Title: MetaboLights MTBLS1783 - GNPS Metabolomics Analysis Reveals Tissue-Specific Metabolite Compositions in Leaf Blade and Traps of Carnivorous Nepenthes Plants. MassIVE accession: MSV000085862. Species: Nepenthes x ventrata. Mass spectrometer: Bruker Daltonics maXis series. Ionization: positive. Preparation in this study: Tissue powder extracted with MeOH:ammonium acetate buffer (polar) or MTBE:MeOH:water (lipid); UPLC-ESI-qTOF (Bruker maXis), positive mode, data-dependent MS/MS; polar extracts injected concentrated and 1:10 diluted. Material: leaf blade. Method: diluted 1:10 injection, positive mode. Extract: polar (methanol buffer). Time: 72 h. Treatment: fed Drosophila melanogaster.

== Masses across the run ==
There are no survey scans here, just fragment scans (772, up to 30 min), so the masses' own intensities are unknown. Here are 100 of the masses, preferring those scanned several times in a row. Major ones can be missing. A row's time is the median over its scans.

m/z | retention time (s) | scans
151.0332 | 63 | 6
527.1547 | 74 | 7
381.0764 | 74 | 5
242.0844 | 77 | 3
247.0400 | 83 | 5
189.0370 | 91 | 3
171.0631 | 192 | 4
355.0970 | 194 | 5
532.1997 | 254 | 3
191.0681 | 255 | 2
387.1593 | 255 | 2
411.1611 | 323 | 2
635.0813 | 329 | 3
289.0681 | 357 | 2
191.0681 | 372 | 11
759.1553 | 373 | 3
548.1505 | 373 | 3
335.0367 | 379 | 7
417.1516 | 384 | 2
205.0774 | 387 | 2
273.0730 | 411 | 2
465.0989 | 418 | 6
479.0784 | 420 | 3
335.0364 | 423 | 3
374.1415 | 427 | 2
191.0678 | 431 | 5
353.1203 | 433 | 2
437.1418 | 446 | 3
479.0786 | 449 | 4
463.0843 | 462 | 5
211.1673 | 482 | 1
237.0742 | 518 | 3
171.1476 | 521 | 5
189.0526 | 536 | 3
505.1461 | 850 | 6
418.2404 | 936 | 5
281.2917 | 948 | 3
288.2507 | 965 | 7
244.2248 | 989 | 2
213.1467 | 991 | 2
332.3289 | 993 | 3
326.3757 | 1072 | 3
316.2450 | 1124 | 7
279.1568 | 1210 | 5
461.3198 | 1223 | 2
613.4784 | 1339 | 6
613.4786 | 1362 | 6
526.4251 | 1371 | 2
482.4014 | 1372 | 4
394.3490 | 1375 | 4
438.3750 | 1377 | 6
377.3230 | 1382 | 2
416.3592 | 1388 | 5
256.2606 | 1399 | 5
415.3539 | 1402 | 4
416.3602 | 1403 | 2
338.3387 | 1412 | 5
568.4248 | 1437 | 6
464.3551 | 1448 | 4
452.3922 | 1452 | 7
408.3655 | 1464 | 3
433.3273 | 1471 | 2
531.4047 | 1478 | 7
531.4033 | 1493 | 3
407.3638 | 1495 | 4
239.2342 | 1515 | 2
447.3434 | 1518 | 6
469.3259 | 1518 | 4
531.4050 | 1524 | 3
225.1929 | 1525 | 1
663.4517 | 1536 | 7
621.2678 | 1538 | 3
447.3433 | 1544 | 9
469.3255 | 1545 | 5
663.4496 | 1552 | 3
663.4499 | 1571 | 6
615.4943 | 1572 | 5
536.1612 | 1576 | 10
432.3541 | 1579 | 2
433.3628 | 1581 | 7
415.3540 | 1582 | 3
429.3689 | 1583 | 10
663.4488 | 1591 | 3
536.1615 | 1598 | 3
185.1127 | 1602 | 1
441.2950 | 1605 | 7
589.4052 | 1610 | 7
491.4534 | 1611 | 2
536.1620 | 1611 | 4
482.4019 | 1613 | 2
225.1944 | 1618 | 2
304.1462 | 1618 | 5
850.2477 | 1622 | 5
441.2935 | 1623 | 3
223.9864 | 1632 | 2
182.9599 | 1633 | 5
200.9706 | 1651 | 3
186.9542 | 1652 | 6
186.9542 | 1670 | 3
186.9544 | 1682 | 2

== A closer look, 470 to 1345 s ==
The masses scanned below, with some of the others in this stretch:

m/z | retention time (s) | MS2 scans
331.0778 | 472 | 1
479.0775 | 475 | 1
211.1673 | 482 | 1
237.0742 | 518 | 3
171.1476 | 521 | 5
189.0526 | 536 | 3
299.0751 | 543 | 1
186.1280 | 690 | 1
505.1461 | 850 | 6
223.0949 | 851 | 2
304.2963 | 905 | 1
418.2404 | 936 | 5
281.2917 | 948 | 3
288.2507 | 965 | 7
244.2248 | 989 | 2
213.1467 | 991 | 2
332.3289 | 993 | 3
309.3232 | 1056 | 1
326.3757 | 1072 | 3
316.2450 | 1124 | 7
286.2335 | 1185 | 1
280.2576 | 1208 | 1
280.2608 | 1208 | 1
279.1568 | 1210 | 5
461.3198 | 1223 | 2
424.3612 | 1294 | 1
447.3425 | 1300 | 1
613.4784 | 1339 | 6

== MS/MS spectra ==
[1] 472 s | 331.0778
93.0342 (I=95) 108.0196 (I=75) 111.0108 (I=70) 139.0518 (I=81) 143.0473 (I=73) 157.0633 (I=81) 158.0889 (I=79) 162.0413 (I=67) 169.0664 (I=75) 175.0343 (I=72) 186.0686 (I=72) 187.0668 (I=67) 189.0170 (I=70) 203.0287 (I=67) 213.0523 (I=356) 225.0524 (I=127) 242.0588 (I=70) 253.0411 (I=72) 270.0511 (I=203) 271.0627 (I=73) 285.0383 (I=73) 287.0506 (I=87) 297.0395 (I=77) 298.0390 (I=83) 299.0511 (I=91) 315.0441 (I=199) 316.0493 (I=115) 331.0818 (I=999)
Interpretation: Ion formula probably C17H15O7+. A better scan would help confirm this.

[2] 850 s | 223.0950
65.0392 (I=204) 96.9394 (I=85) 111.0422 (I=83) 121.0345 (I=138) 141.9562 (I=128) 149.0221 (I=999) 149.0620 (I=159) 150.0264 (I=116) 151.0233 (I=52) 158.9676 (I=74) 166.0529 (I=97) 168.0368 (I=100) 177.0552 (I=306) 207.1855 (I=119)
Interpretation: Ion C12H15O4+, likely [M+H]+ of C12H14O4; structure open.
Candidates for C12H14O4 [M+H]+, with the chance of each: Diethyl phthalate, CCOC(=O)c1ccccc1C(=O)OCC, p=33%; Monobutyl phthalate, CCCCOC(=O)c1ccccc1C(=O)O, p=7%; other, p=60%
Peak assignments: m/z 177.0552 C10H9O3+ (C2H6O lost); m/z 149.0221 C8H5O3+ (C4H10O lost); m/z 65.0392 C5H5+

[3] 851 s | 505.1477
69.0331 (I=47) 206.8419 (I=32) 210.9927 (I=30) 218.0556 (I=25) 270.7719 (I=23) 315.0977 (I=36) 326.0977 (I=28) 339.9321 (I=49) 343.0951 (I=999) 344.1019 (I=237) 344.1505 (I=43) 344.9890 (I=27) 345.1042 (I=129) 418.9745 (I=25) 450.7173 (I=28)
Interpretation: Ion formula probably C23H25N2O11+. A better scan would help confirm this.
Candidates for C23H24N2O11 [M+H]+, with the chance of each: O=C(O)c1cc(C=CN2CCc3cc(OC4OC(CO)C(O)C(O)C4O)c(O)cc32)cc(C(=O)O)n1, p=7%; O=C(O)c1cc(C=CN2c3cc(O)c(OC4OC(CO)C(O)C(O)C4O)cc3CC2C(=O)O)ccn1, p=6%; other, p=87%
Peak assignments: m/z 345.1042 C14H19NO9+•; m/z 344.1505 C19H22NO5+; m/z 69.0331 C4H5O+

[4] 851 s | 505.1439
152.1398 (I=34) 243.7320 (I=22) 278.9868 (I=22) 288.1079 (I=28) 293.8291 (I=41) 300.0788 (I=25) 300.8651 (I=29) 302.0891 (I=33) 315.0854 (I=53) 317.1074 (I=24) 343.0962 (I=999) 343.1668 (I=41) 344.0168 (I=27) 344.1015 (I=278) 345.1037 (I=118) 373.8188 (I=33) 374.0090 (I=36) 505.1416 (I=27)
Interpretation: Ion C23H25N2O11+, likely [M+H]+ of C23H24N2O11; structure open. A better scan would help confirm this.
Candidates for C23H24N2O11 [M+H]+, with the chance of each: O=C(O)c1cc(C=CN2CCc3cc(OC4OC(CO)C(O)C(O)C4O)c(O)cc32)cc(C(=O)O)n1, p=9%; O=C(O)c1cc(C=CN2c3cc(O)c(OC4OC(CO)C(O)C(O)C4O)cc3CC2C(=O)O)ccn1, p=8%; other, p=83%
Peak assignments: m/z 505.1416 C23H25N2O11+ precursor; m/z 343.1668 C19H23N2O4+; m/z 315.0854 C17H15O6+

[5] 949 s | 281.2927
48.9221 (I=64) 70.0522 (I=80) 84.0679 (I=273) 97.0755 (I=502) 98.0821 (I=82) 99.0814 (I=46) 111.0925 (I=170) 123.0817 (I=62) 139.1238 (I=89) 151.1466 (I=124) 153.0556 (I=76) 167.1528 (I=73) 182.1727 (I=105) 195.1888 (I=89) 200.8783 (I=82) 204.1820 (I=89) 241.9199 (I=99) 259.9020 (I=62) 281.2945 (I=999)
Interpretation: Ion formula probably C18H37N2+. A better scan would help confirm this.
Peak assignments: m/z 281.2945 C18H37N2+ precursor; m/z 167.1528 C10H19N2+; m/z 151.1466 C11H19+; m/z 139.1238 C8H15N2+; m/z 111.0925 C6H11N2+; m/z 97.0755 C5H9N2+

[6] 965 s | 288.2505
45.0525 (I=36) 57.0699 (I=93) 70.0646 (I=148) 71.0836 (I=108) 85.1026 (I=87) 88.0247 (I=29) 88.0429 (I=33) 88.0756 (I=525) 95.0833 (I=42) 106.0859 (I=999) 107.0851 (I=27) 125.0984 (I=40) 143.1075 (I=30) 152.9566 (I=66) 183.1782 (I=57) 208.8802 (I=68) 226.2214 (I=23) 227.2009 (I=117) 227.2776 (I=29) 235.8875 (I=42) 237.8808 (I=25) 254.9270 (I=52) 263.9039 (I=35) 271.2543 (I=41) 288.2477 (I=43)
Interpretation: Tentatively Lauryl diethanolamide, CCCCCCCCCCCC(=O)N(CCO)CCO or a related isomer (C16H33NO3, [M+H]+). Likely class: Fatty Acyls. A better scan would help confirm this.
Peak assignments: m/z 227.2009 C14H27O2+ (C2H7NO lost); m/z 106.0859 C4H12NO2+; m/z 88.0756 C4H10NO+; m/z 70.0646 C4H8N+; m/z 57.0699 C4H9+

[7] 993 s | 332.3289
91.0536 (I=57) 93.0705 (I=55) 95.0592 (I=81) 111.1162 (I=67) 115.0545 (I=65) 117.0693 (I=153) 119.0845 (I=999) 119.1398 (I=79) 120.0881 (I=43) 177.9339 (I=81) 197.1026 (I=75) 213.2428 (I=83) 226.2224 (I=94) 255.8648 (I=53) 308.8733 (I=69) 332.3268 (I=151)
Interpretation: Tentatively dodecyl-[(4-ethylphenyl)methyl]-dimethylazanium, CCCCCCCCCCCC[N+](C)(C)Cc1ccc(CC)cc1 or a related isomer (C23H42N, [M]+). A better scan would help confirm this.
Peak assignments: m/z 332.3268 C23H42N+ precursor; m/z 119.0845 C9H11+; m/z 117.0693 C9H9+; m/z 111.1162 C8H15+; m/z 93.0705 C7H9+; m/z 91.0536 C7H7+

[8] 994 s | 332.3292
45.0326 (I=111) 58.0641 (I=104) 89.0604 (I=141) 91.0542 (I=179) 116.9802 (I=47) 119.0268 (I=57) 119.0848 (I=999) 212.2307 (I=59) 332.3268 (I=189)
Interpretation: Ion C23H42N+, likely [M]+ of C23H42N; structure open. Likely class: Benzene and substituted derivatives.
Candidates for C23H42N [M]+, with the chance of each: dodecyl-[(4-ethylphenyl)methyl]-dimethylazanium, CCCCCCCCCCCC[N+](C)(C)Cc1ccc(CC)cc1, p=62%; other, p=38%
Peak assignments: m/z 332.3268 C23H42N+ precursor; m/z 119.0848 C9H11+; m/z 91.0542 C7H7+; m/z 58.0641 C3H8N+

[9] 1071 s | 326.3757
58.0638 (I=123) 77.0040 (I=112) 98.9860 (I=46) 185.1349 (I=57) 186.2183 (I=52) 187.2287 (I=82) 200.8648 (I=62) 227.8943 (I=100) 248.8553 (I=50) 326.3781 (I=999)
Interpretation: Tentatively Didecyl-dimethylammonium, CCCCCCCCCC[N+](C)(C)CCCCCCCCCC or a related isomer (C22H48N, [M]+).

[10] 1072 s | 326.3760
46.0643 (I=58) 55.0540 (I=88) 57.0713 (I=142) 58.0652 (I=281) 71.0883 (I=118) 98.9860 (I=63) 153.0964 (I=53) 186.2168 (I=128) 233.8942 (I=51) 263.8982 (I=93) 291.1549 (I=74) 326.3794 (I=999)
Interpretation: Composition C22H48N+; not identified further. A better scan would help confirm this.

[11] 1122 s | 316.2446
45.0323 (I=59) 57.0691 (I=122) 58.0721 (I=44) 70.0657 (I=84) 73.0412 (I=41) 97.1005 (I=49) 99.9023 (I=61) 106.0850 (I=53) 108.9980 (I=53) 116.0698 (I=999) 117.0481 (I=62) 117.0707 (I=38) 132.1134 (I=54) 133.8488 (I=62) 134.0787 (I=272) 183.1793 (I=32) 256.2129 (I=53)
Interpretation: Ion formula probably C17H34NO4+.
Peak assignments: m/z 116.0698 C5H10NO2+; m/z 106.0850 C4H12NO2+; m/z 97.1005 C7H13+; m/z 70.0657 C4H8N+; m/z 57.0691 C4H9+; m/z 45.0323 C2H5O+

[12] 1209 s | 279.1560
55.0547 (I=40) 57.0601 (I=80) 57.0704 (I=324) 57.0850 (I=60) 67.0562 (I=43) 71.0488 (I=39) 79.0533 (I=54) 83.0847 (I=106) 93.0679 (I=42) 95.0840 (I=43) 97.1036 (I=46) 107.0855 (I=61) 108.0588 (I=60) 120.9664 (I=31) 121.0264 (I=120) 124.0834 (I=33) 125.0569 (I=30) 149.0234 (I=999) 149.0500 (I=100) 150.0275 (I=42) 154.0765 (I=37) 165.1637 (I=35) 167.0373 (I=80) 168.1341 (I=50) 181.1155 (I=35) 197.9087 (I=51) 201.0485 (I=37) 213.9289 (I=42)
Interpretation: Ion C16H23O4+, likely [M+H]+ of C16H22O4; structure open. A better scan would help confirm this.
Candidates for C16H22O4 [M+H]+, with the chance of each: Dibutyl phthalate, CCCCOC(=O)c1ccccc1C(=O)OCCCC, p=6%; Octyl hydrogen phthalate, CCCCCCCCOC(=O)c1ccccc1C(=O)O, p=4%; Diisobutyl phthalate, CC(C)COC(=O)c1ccccc1C(=O)OCC(C)C, p=3%; other, p=87%
Peak assignments: m/z 149.0234 C8H5O3+; m/z 107.0855 C8H11+; m/z 83.0847 C6H11+; m/z 79.0533 C6H7+; m/z 57.0704 C4H9+; m/z 55.0547 C4H7+

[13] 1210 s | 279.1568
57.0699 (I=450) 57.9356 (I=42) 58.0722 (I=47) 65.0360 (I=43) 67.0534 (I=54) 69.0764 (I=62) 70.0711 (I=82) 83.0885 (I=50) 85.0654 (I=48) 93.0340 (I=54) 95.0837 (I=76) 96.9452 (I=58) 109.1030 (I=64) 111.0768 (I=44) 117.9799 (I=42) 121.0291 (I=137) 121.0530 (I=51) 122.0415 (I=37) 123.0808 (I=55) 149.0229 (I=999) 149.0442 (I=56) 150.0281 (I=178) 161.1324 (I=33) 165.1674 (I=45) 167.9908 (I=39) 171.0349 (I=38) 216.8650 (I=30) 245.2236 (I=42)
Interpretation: Ion C16H23O4+, likely [M+H]+ of C16H22O4; structure open.
Candidates for C16H22O4 [M+H]+, with the chance of each: Butyl isobutyl phthalate, CCCCOC(=O)c1ccccc1C(=O)OCC(C)C, p=4%; Dibutyl phthalate, CCCCOC(=O)c1ccccc1C(=O)OCCCC, p=3%; Diisobutyl phthalate, CC(C)COC(=O)c1ccccc1C(=O)OCC(C)C, p=3%; other, p=90%
Peak assignments: m/z 149.0229 C8H5O3+; m/z 123.0808 C8H11O+; m/z 121.0291 C7H5O2+; m/z 93.0340 C6H5O+; m/z 85.0654 C5H9O+; m/z 67.0534 C5H7+; m/z 57.0699 C4H9+

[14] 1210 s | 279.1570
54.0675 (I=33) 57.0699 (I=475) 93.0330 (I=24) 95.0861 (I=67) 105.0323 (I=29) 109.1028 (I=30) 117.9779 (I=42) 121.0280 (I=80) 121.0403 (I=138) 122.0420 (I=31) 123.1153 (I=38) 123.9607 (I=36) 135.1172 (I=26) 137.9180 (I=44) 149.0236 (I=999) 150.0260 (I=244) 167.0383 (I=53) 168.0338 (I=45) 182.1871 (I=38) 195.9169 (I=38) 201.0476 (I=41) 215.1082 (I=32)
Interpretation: Ion C16H23O4+, likely [M+H]+ of C16H22O4; structure open. A better scan would help confirm this.
Candidates for C16H22O4 [M+H]+, with the chance of each: Dibutyl phthalate, CCCCOC(=O)c1ccccc1C(=O)OCCCC, p=32%; O=C1CCC2(CC1)OOC1(O2)C2CC3CC(C2)CC1C3, p=13%; Diisobutyl phthalate, CC(C)COC(=O)c1ccccc1C(=O)OCC(C)C, p=9%; Octyl hydrogen phthalate, CCCCCCCCOC(=O)c1ccccc1C(=O)O, p=3%; MEHP, CCCCC(CC)COC(=O)c1ccccc1C(=O)O, p=3%; other, p=40%
Peak assignments: m/z 149.0236 C8H5O3+; m/z 121.0280 C7H5O2+; m/z 95.0861 C7H11+; m/z 57.0699 C4H9+

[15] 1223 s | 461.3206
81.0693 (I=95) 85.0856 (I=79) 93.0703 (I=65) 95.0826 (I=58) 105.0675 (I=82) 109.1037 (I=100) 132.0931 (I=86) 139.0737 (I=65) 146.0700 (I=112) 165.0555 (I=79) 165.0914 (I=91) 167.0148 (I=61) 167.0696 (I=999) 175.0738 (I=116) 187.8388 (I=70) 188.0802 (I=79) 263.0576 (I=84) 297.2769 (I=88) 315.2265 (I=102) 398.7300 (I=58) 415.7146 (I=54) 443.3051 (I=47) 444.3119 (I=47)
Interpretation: Ion formula probably C28H45O5+. A better scan would help confirm this.
Peak assignments: m/z 297.2769 C19H37O2+; m/z 175.0738 C11H11O2+; m/z 167.0696 C9H11O3+; m/z 165.0914 C10H13O2+; m/z 165.0555 C9H9O3+; m/z 93.0703 C7H9+; m/z 81.0693 C6H9+

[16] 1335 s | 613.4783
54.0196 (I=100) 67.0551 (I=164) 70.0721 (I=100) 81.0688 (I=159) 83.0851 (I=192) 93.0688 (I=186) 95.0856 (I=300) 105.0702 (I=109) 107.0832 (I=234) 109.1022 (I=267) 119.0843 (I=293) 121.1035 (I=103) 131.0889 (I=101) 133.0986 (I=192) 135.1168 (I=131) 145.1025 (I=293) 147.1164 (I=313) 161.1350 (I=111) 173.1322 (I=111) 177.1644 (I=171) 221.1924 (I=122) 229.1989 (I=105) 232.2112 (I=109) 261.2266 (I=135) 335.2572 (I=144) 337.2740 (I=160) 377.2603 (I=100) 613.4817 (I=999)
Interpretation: Ion C39H65O5+, likely [M+H]+ of C39H64O5; structure open. Likely class: Glycerolipids.
Peak assignments: m/z 613.4817 C39H65O5+ precursor; m/z 337.2740 C21H37O3+; m/z 335.2572 C21H35O3+; m/z 177.1644 C13H21+; m/z 173.1322 C13H17+; m/z 147.1164 C11H15+; m/z 135.1168 C10H15+; m/z 119.0843 C9H11+; m/z 109.1022 C8H13+; m/z 105.0702 C8H9+; m/z 95.0856 C7H11+; m/z 93.0688 C7H9+; m/z 83.0851 C6H11+; m/z 81.0688 C6H9+; m/z 67.0551 C5H7+

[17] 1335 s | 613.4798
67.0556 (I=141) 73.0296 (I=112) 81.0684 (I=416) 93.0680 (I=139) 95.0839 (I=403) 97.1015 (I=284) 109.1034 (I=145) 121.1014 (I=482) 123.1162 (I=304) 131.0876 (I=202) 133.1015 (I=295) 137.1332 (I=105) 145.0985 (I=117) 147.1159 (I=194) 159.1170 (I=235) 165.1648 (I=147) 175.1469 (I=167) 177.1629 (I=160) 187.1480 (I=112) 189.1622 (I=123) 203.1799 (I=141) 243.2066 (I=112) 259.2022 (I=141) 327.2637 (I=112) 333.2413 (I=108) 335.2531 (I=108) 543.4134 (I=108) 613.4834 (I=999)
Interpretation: Ion C39H65O5+, likely [M+H]+ of C39H64O5; structure open. Likely class: Glycerolipids.
Peak assignments: m/z 613.4834 C39H65O5+ precursor; m/z 333.2413 C21H33O3+; m/z 203.1799 C15H23+; m/z 189.1622 C14H21+; m/z 187.1480 C14H19+; m/z 177.1629 C13H21+; m/z 175.1469 C13H19+; m/z 159.1170 C12H15+; m/z 147.1159 C11H15+; m/z 137.1332 C10H17+; m/z 133.1015 C10H13+; m/z 123.1162 C9H15+; m/z 121.1014 C9H13+; m/z 97.1015 C7H13+; m/z 81.0684 C6H9+

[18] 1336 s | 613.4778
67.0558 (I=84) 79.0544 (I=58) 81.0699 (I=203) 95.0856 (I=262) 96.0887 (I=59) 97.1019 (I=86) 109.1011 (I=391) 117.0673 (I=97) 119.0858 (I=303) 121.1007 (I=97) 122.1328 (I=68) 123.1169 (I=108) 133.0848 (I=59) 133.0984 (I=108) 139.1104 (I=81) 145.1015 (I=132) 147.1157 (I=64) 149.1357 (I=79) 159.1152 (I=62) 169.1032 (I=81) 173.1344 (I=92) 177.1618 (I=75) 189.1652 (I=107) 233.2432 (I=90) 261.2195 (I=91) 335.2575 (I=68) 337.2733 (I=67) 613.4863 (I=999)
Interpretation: Ion formula probably C39H65O5+.
Peak assignments: m/z 613.4863 C39H65O5+ precursor; m/z 337.2733 C21H37O3+; m/z 335.2575 C21H35O3+; m/z 261.2195 C18H29O+; m/z 147.1157 C11H15+; m/z 145.1015 C11H13+; m/z 139.1104 C9H15O+; m/z 123.1169 C9H15+; m/z 121.1007 C9H13+; m/z 119.0858 C9H11+; m/z 109.1011 C8H13+; m/z 97.1019 C7H13+; m/z 95.0856 C7H11+; m/z 81.0699 C6H9+; m/z 79.0544 C6H7+

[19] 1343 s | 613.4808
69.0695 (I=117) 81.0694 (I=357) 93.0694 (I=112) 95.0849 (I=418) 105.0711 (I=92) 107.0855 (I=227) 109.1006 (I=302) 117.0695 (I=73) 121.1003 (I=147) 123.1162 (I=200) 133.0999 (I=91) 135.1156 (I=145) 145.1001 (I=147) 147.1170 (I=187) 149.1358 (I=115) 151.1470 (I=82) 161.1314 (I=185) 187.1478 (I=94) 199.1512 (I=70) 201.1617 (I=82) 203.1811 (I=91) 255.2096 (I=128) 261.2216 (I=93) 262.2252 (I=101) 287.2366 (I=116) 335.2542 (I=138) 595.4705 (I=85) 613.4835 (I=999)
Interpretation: Ion C39H65O5+, likely [M+H]+ of C39H64O5; structure open.
Peak assignments: m/z 613.4835 C39H65O5+ precursor; m/z 595.4705 C39H63O4+ (H2O lost); m/z 287.2366 C20H31O+; m/z 261.2216 C18H29O+; m/z 255.2096 C19H27+; m/z 187.1478 C14H19+; m/z 161.1314 C12H17+; m/z 151.1470 C11H19+; m/z 147.1170 C11H15+; m/z 145.1001 C11H13+; m/z 135.1156 C10H15+; m/z 133.0999 C10H13+; m/z 123.1162 C9H15+; m/z 121.1003 C9H13+; m/z 117.0695 C9H9+; m/z 109.1006 C8H13+; m/z 107.0855 C8H11+; m/z 95.0849 C7H11+; m/z 93.0694 C7H9+; m/z 81.0694 C6H9+; m/z 69.0695 C5H9+

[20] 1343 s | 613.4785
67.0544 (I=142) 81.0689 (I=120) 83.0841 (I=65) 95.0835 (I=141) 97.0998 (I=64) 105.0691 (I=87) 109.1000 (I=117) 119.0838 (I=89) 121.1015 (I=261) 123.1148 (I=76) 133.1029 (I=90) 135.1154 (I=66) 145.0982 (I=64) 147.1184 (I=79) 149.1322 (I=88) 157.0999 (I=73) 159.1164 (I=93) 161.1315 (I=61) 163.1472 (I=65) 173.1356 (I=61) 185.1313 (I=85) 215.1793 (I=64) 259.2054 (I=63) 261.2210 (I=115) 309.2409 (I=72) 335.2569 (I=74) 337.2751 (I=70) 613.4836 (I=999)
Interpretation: Ion formula probably C39H65O5+.
Peak assignments: m/z 613.4836 C39H65O5+ precursor; m/z 337.2751 C21H37O3+; m/z 335.2569 C21H35O3+; m/z 309.2409 C19H33O3+; m/z 261.2210 C18H29O+; m/z 259.2054 C18H27O+; m/z 215.1793 C16H23+; m/z 185.1313 C14H17+; m/z 163.1472 C12H19+; m/z 161.1315 C12H17+; m/z 159.1164 C12H15+; m/z 157.0999 C12H13+; m/z 149.1322 C11H17+; m/z 135.1154 C10H15+; m/z 121.1015 C9H13+; m/z 109.1000 C8H13+; m/z 105.0691 C8H9+; m/z 97.0998 C7H13+; m/z 83.0841 C6H11+; m/z 81.0689 C6H9+; m/z 67.0544 C5H7+

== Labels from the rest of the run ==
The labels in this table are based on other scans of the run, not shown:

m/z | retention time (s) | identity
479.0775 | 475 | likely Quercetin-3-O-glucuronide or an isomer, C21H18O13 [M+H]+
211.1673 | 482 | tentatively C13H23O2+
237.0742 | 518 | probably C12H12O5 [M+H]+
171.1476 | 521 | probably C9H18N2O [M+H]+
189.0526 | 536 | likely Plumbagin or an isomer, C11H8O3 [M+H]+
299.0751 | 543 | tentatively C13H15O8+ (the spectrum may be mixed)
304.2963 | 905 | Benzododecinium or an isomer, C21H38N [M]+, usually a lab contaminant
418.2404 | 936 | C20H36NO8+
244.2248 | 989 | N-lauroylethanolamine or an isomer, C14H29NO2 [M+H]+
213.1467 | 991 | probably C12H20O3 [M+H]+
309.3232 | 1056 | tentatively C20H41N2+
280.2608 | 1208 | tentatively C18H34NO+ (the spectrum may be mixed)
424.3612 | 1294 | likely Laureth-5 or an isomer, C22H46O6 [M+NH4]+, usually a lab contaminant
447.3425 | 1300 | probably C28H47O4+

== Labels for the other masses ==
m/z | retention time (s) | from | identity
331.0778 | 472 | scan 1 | tentatively C17H15O7+
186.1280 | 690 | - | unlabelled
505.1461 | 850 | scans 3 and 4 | probably C23H24N2O11 [M+H]+
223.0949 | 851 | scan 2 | probably C12H14O4 [M+H]+
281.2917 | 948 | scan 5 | tentatively C18H37N2+
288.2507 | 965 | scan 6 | tentatively Lauryl diethanolamide or an isomer, C16H33NO3 [M+H]+, usually a lab contaminant
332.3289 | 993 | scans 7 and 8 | tentatively dodecyl-[(4-ethylphenyl)methyl]-dimethylazanium or an isomer, C23H42N [M]+, usually a lab contaminant
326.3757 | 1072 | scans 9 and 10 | tentatively Didecyl-dimethylammonium or an isomer, C22H48N [M]+, usually a lab contaminant
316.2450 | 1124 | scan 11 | tentatively C17H34NO4+
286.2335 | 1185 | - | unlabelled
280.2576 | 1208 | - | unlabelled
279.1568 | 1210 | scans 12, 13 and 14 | probably C16H22O4 [M+H]+
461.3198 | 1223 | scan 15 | tentatively C28H45O5+
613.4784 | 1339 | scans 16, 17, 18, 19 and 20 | probably C39H64O5 [M+H]+